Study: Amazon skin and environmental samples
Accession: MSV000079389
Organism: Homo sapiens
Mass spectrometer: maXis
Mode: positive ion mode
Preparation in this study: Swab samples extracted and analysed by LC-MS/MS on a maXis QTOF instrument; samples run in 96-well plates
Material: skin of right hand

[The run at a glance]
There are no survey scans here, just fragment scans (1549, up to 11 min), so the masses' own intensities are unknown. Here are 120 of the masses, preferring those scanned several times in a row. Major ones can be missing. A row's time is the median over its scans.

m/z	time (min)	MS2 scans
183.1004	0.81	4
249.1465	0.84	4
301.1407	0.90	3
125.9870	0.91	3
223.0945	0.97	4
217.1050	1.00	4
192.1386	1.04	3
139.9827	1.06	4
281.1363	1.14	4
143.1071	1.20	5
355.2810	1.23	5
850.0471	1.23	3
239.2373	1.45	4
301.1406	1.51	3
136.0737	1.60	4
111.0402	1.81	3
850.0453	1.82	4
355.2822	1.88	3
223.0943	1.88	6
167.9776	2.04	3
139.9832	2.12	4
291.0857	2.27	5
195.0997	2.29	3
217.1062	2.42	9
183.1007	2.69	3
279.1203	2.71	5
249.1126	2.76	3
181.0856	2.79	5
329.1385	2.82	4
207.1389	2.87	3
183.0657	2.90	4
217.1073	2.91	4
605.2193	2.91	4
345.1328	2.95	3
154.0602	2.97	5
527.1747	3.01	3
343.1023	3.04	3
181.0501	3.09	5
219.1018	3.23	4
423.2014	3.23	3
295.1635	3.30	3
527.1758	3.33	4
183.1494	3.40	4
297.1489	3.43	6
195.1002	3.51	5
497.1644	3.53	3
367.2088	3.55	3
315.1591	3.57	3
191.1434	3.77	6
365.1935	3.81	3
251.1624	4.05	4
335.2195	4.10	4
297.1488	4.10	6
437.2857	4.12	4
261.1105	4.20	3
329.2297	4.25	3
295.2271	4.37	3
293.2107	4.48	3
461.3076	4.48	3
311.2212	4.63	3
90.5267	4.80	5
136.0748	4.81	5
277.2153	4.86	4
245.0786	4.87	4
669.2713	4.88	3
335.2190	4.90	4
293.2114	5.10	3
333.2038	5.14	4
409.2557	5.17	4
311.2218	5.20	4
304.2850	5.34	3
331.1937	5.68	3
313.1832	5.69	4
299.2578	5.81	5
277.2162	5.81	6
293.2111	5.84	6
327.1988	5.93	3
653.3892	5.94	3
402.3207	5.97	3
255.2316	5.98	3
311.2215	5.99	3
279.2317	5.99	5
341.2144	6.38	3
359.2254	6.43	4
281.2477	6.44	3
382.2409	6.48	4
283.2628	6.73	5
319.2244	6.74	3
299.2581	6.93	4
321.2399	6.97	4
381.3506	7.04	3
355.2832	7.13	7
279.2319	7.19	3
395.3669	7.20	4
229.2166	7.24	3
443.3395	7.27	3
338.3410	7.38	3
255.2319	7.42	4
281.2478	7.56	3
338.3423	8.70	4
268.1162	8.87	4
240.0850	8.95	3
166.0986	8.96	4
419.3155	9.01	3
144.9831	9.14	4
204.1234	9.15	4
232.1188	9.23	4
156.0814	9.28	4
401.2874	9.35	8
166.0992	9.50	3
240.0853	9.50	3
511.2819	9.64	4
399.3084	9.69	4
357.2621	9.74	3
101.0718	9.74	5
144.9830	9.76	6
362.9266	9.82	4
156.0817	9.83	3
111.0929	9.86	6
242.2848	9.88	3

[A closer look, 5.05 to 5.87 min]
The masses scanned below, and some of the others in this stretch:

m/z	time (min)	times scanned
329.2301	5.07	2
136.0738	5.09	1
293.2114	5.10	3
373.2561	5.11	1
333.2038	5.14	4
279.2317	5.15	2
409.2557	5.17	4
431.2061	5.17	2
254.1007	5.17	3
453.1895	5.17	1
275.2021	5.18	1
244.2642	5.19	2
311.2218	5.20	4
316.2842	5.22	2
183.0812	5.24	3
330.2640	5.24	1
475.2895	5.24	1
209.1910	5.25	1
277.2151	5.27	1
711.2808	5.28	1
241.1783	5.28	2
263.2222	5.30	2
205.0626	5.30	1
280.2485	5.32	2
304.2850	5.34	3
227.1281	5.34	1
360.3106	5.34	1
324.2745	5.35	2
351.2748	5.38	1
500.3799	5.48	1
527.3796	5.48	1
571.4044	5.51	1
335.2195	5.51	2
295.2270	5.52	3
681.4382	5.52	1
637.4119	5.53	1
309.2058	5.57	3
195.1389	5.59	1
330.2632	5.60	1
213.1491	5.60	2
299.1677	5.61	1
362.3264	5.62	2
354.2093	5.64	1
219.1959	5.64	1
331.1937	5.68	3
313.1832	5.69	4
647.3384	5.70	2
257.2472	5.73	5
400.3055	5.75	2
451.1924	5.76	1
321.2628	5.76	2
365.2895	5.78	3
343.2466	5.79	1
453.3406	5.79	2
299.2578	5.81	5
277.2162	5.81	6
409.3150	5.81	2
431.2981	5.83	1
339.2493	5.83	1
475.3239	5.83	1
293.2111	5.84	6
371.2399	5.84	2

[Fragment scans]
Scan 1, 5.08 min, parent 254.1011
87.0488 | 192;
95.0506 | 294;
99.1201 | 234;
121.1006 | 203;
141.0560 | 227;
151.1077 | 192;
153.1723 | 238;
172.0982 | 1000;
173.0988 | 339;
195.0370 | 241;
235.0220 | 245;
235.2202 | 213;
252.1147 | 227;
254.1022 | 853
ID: Small ions: 151.1077 C5H15N2O3+, 121.1006 C9H13+. No confident formula. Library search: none.

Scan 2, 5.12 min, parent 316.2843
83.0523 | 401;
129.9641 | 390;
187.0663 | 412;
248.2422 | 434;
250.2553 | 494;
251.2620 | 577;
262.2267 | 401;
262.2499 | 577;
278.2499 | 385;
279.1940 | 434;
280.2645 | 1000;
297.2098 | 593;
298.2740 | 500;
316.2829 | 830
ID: Tentative composition C18H38NO3+. Some main peaks are unassigned, so the spectrum may be mixed.

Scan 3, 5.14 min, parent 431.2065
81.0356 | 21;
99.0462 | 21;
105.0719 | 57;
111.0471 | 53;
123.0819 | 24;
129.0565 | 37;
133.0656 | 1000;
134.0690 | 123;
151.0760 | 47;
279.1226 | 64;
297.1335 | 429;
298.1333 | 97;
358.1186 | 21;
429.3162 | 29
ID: Tentative composition C24H31O7+. This scan alone may not settle the call. (p = 0.73).
Peak assignments: m/z 133.0656 C9H9O+ | m/z 151.0760 C9H11O2+ | m/z 279.1226 C15H19O5+ (loss of C9H12O2) | m/z 297.1335 C15H21O6+ (loss of C9H10O)

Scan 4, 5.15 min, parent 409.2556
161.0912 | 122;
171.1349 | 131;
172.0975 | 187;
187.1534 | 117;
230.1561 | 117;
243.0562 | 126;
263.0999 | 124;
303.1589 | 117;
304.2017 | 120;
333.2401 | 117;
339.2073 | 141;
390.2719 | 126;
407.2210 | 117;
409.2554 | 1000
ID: Tentative composition C21H38NaO6+. This ion alone may not settle the call. Some main peaks are unassigned, so the spectrum may be mixed.

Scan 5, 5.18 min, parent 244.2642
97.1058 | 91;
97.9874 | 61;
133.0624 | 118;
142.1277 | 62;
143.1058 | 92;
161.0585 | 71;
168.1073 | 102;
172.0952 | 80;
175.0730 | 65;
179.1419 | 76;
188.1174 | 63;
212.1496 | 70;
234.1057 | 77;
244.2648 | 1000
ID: Tentative composition C15H34NO+.

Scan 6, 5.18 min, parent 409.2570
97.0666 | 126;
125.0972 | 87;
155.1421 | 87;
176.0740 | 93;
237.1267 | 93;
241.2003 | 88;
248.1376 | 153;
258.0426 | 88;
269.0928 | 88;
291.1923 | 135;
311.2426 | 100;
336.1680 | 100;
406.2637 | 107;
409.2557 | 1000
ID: Tentative composition C21H38NaO6+. This ion alone may not settle the call.

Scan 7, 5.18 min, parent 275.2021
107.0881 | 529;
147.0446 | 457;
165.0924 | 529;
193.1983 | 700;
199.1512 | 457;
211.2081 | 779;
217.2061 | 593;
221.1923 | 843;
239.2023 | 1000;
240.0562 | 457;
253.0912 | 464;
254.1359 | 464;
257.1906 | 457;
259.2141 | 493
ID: Tentative composition C18H27O2+. This scan alone may not settle the call. Some main peaks are unassigned, so the spectrum may be mixed.

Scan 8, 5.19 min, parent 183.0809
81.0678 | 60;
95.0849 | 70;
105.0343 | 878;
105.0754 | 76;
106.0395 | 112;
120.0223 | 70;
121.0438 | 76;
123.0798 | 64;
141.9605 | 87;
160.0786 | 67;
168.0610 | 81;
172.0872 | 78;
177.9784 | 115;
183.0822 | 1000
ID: Precursor loses C6H6 to 105.0343. Candidate ion formulas, none certain: C13H11O+ 0.19. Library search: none.

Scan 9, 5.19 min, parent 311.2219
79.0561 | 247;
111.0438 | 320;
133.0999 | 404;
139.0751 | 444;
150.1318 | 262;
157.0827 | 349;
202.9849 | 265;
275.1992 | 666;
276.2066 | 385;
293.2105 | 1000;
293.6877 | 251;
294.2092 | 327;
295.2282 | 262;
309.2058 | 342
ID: Likely formula C18H30O4 ([M+H]+, ion C18H31O4+).

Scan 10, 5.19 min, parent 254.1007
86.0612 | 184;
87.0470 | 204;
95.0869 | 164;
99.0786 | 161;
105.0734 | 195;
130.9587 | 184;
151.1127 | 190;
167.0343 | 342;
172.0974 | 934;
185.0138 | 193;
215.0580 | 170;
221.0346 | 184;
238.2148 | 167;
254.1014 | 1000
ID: Tentative composition C10H17NNaO5+.

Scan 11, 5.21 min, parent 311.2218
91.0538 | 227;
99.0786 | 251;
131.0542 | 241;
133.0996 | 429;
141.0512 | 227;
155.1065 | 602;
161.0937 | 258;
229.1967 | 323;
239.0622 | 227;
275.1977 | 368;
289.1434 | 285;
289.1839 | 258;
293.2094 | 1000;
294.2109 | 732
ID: Likely formula C18H30O4 ([M+H]+, ion C18H31O4+). Some main peaks are unassigned, so the spectrum may be mixed.

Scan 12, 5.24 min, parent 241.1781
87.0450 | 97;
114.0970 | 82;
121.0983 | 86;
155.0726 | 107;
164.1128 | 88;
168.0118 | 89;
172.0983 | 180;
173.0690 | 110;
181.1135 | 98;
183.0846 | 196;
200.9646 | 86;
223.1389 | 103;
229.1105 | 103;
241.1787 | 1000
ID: Tentative composition C12H26NaO3+. This scan alone may not settle the call.

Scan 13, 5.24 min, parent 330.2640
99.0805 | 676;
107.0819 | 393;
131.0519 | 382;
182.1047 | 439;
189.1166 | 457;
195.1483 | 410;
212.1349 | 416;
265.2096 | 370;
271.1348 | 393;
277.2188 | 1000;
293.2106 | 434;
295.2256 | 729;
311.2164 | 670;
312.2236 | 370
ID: Composition C18H36NO4+; not identified further. Some main peaks are unassigned, so the spectrum may be mixed.

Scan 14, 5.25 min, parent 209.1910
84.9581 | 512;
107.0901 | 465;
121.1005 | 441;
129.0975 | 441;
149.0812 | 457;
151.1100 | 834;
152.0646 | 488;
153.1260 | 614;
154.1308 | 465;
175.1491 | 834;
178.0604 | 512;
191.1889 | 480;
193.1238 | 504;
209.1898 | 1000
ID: Tentative composition C14H25O+. Some main peaks are unassigned, so the spectrum may be mixed.

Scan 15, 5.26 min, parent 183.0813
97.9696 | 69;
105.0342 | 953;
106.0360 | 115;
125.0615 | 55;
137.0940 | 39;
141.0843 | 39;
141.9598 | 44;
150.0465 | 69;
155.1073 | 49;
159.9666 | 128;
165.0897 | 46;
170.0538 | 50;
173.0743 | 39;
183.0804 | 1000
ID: Likely Benzophenone, O=C(c1ccccc1)c1ccccc1 (C13H10O, [M+H]+). (p = 0.81). Class: Benzene and substituted derivatives. This scan alone may not settle the call.
Peak assignments: m/z 105.0342 C7H5O+ benzoyl | m/z 183.0804 precursor
Possible structures for C13H10O [M+H]+ (probability): 81% Benzophenone, O=C(c1ccccc1)c1ccccc1 | 19% not listed

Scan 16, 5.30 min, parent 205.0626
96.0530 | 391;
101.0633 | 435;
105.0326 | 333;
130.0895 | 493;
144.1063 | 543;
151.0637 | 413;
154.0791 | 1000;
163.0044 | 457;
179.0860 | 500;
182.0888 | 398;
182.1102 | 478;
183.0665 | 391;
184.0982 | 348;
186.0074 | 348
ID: Appears at about the same time as scan 15, and the two masses fit one molecule, C13H10O, as [M+H]+ there and [M+Na]+ here. The ion is then C13H10NaO+.

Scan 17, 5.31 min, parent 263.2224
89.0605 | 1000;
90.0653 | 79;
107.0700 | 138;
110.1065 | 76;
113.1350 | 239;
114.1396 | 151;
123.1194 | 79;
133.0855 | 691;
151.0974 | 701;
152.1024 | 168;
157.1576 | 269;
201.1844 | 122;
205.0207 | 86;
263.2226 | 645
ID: Likely formula C14H30O4 ([M+H]+, ion C14H31O4+). (p = 0.95). Class: Organooxygen compounds.
Peak assignments: m/z 107.0700 C4H11O3+ (loss of C10H20O) | m/z 151.0974 C6H15O4+ (loss of C8H16) | m/z 201.1844 C12H25O2+ (loss of C2H6O2) | m/z 263.2226 precursor
Possible structures for C14H30O4 [M+H]+ (probability): 50% 2-[2-(2-octoxyethoxy)ethoxy]ethanol, CCCCCCCCOCCOCCOCCO | 4% 2-[2-[2-(2-ethylhexoxy)ethoxy]ethoxy]ethanol, CCCCC(CC)COCCOCCOCCO | 46% not listed

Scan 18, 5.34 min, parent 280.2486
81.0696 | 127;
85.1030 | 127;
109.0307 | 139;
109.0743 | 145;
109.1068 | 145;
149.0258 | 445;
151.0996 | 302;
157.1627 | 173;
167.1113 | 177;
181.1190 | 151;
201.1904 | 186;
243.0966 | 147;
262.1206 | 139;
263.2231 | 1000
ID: Comes out with scan 17, and together they fit one molecule, C14H30O4, as [M+H]+ there and [M+NH4]+ here. So this ion is probably C14H34NO4+.

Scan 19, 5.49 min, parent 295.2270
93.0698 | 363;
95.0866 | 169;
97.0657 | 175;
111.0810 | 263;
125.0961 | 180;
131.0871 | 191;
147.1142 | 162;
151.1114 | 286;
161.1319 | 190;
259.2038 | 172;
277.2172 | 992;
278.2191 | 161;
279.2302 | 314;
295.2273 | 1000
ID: Composition C18H31O3+; not identified further. (p = 1.00).
Peak assignments: m/z 93.0698 C7H9+ | m/z 95.0866 C7H11+ | m/z 97.0657 C6H9O+ (loss of C12H22O2) | m/z 111.0810 C7H11O+ (loss of C11H20O2) | m/z 125.0961 C8H13O+ (loss of C10H18O2) | m/z 151.1114 C10H15O+ (loss of C8H16O2) | m/z 161.1319 C12H17+ (loss of C6H14O3) | m/z 277.2172 C18H29O2+ (loss of H2O) | m/z 295.2273 precursor

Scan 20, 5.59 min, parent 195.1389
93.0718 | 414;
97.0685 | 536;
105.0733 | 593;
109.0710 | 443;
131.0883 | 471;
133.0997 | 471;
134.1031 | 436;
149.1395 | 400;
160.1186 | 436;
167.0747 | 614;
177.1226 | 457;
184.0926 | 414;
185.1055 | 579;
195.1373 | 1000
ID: Tentative composition C12H19O2+. Some main peaks are unassigned, so the spectrum may be mixed.

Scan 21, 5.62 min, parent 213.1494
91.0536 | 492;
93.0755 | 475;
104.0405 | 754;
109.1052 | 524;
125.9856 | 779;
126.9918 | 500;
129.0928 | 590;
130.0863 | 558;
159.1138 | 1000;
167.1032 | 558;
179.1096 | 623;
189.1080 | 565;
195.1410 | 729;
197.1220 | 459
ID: Tentative composition C12H21O3+. Some main peaks are unassigned, so the spectrum may be mixed.

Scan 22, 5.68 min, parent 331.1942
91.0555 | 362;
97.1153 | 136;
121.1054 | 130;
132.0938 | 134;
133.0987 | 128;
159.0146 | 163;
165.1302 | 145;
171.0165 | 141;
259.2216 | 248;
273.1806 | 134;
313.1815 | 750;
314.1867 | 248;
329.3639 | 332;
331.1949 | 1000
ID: No confident formula. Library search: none.

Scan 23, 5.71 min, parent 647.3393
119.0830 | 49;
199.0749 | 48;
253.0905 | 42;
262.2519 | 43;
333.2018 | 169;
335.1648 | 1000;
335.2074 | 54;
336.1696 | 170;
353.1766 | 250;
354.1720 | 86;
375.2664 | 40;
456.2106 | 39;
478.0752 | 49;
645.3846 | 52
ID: Tentative composition C33H52NaO11+. This ion alone may not settle the call. (p = 0.65).
Peak assignments: m/z 199.0749 C13H11O2+ | m/z 253.0905 C9H17O8+ | m/z 333.2018 C18H30NaO4+ | m/z 335.1648 C22H23O3+ | m/z 353.1766 C22H25O4+ | m/z 375.2664 C25H36NaO+

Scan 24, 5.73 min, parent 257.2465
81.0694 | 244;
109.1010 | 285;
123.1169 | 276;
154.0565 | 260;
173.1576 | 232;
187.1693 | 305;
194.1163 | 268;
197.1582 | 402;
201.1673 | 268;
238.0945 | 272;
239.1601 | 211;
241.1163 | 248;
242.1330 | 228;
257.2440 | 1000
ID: No confident formula. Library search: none.

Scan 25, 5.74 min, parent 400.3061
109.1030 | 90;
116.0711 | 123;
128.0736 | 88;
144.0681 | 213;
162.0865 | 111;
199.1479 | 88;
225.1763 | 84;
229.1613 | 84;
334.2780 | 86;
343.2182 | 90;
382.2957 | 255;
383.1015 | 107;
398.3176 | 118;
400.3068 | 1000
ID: Tentative composition C22H42NO5+.

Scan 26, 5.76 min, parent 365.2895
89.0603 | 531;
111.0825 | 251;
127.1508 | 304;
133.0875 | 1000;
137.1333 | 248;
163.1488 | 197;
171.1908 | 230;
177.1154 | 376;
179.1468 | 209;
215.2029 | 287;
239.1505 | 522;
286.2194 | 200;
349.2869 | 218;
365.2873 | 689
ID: Likely formula C19H40O6 ([M+H]+, ion C19H41O6+). Some main peaks are unassigned, so the spectrum may be mixed.

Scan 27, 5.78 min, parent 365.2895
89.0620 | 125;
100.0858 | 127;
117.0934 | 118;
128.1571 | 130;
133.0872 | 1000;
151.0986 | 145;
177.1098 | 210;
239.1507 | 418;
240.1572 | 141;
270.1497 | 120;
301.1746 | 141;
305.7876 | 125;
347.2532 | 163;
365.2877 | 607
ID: No confident formula. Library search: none.

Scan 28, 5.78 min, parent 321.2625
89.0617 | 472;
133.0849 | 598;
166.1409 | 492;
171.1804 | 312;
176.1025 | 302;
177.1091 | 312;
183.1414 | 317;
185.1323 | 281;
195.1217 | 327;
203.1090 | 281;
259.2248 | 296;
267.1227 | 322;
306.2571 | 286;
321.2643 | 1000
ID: Tentative composition C17H37O5+. This scan alone may not settle the call. Some main peaks are unassigned, so the spectrum may be mixed.

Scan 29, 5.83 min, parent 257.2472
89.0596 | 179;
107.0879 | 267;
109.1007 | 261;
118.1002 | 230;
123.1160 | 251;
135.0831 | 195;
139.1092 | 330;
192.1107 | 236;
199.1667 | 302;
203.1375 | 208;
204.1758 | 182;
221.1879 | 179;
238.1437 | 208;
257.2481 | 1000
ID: Tentative composition C16H33O2+. Some main peaks are unassigned, so the spectrum may be mixed.

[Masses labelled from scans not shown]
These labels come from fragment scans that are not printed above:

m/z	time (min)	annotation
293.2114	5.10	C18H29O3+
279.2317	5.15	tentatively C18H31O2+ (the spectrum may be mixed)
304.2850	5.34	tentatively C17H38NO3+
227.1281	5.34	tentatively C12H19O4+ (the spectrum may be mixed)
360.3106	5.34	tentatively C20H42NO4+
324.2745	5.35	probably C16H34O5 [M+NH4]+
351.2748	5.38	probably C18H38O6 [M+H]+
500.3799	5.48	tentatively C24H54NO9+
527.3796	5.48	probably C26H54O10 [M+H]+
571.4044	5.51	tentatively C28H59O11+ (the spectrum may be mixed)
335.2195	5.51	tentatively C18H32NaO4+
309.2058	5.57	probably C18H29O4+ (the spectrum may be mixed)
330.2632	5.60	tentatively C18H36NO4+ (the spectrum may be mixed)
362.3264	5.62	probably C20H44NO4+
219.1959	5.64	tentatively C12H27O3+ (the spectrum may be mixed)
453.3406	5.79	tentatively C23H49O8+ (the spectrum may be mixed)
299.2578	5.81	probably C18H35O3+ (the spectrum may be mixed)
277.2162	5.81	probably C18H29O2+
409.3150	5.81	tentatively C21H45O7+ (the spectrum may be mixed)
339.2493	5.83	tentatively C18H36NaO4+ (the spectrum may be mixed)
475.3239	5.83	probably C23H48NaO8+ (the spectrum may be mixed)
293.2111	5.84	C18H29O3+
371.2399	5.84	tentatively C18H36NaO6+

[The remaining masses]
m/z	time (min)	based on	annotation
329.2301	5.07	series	probably a PEG-type polymer or detergent, one of a series with steps of C2H4O
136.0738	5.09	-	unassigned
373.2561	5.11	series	probably a PEG-type polymer or detergent, one of a series with steps of C2H4O
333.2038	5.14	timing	probably [M+Na]+ of the molecule that gives 311.2218 (C18H30O4)
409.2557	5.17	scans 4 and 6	tentatively C21H38NaO6+ (the spectrum may be mixed)
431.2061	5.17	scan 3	tentatively C24H31O7+
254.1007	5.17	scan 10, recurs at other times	tentatively C10H17NNaO5+ (perhaps background, or a peak's tail)
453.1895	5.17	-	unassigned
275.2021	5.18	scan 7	tentatively C18H27O2+ (the spectrum may be mixed)
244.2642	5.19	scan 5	tentatively C15H34NO+
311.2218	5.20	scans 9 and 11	probably C18H30O4 [M+H]+
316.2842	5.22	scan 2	tentatively C18H38NO3+ (the spectrum may be mixed)
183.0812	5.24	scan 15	likely Benzophenone, C13H10O [M+H]+, usually a lab contaminant
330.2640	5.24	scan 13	probably C18H36NO4+ (the spectrum may be mixed)
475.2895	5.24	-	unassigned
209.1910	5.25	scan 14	tentatively C14H25O+ (the spectrum may be mixed)
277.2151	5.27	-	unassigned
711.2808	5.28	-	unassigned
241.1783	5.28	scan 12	tentatively C12H26NaO3+
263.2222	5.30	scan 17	probably C14H30O4 [M+H]+
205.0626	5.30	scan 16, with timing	probably [M+Na]+ of the molecule that gives 183.0812 (likely Benzophenone), usually a lab contaminant
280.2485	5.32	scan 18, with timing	probably [M+NH4]+ of the molecule that gives 263.2222 (C14H30O4)
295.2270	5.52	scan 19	C18H31O3+
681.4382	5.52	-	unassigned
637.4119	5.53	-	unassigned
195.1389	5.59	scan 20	tentatively C12H19O2+ (the spectrum may be mixed)
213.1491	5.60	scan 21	tentatively C12H21O3+ (the spectrum may be mixed)
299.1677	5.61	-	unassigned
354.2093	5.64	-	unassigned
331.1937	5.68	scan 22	unassigned
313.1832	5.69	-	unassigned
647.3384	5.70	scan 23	tentatively C33H52NaO11+
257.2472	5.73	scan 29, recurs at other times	tentatively C16H33O2+ (the spectrum may be mixed) (perhaps background, or a peak's tail)
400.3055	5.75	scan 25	tentatively C22H42NO5+
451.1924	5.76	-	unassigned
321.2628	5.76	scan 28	tentatively C17H37O5+ (the spectrum may be mixed)
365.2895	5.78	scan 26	probably C19H40O6 [M+H]+ (the spectrum may be mixed)
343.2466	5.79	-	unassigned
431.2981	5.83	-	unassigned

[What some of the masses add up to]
- At 5.20 min, 2 masses probably come from one molecule, C18H30O4: 311.2218 [M+H]+ and 333.2038 [M+Na]+.
- At 5.24 min, 2 masses probably come from one molecule, likely Benzophenone (C13H10O), usually a lab contaminant: 183.0812 [M+H]+ and 205.0626 [M+Na]+.
- At 5.30 min, 2 masses probably come from one molecule, C14H30O4: 263.2222 [M+H]+ and 280.2485 [M+NH4]+.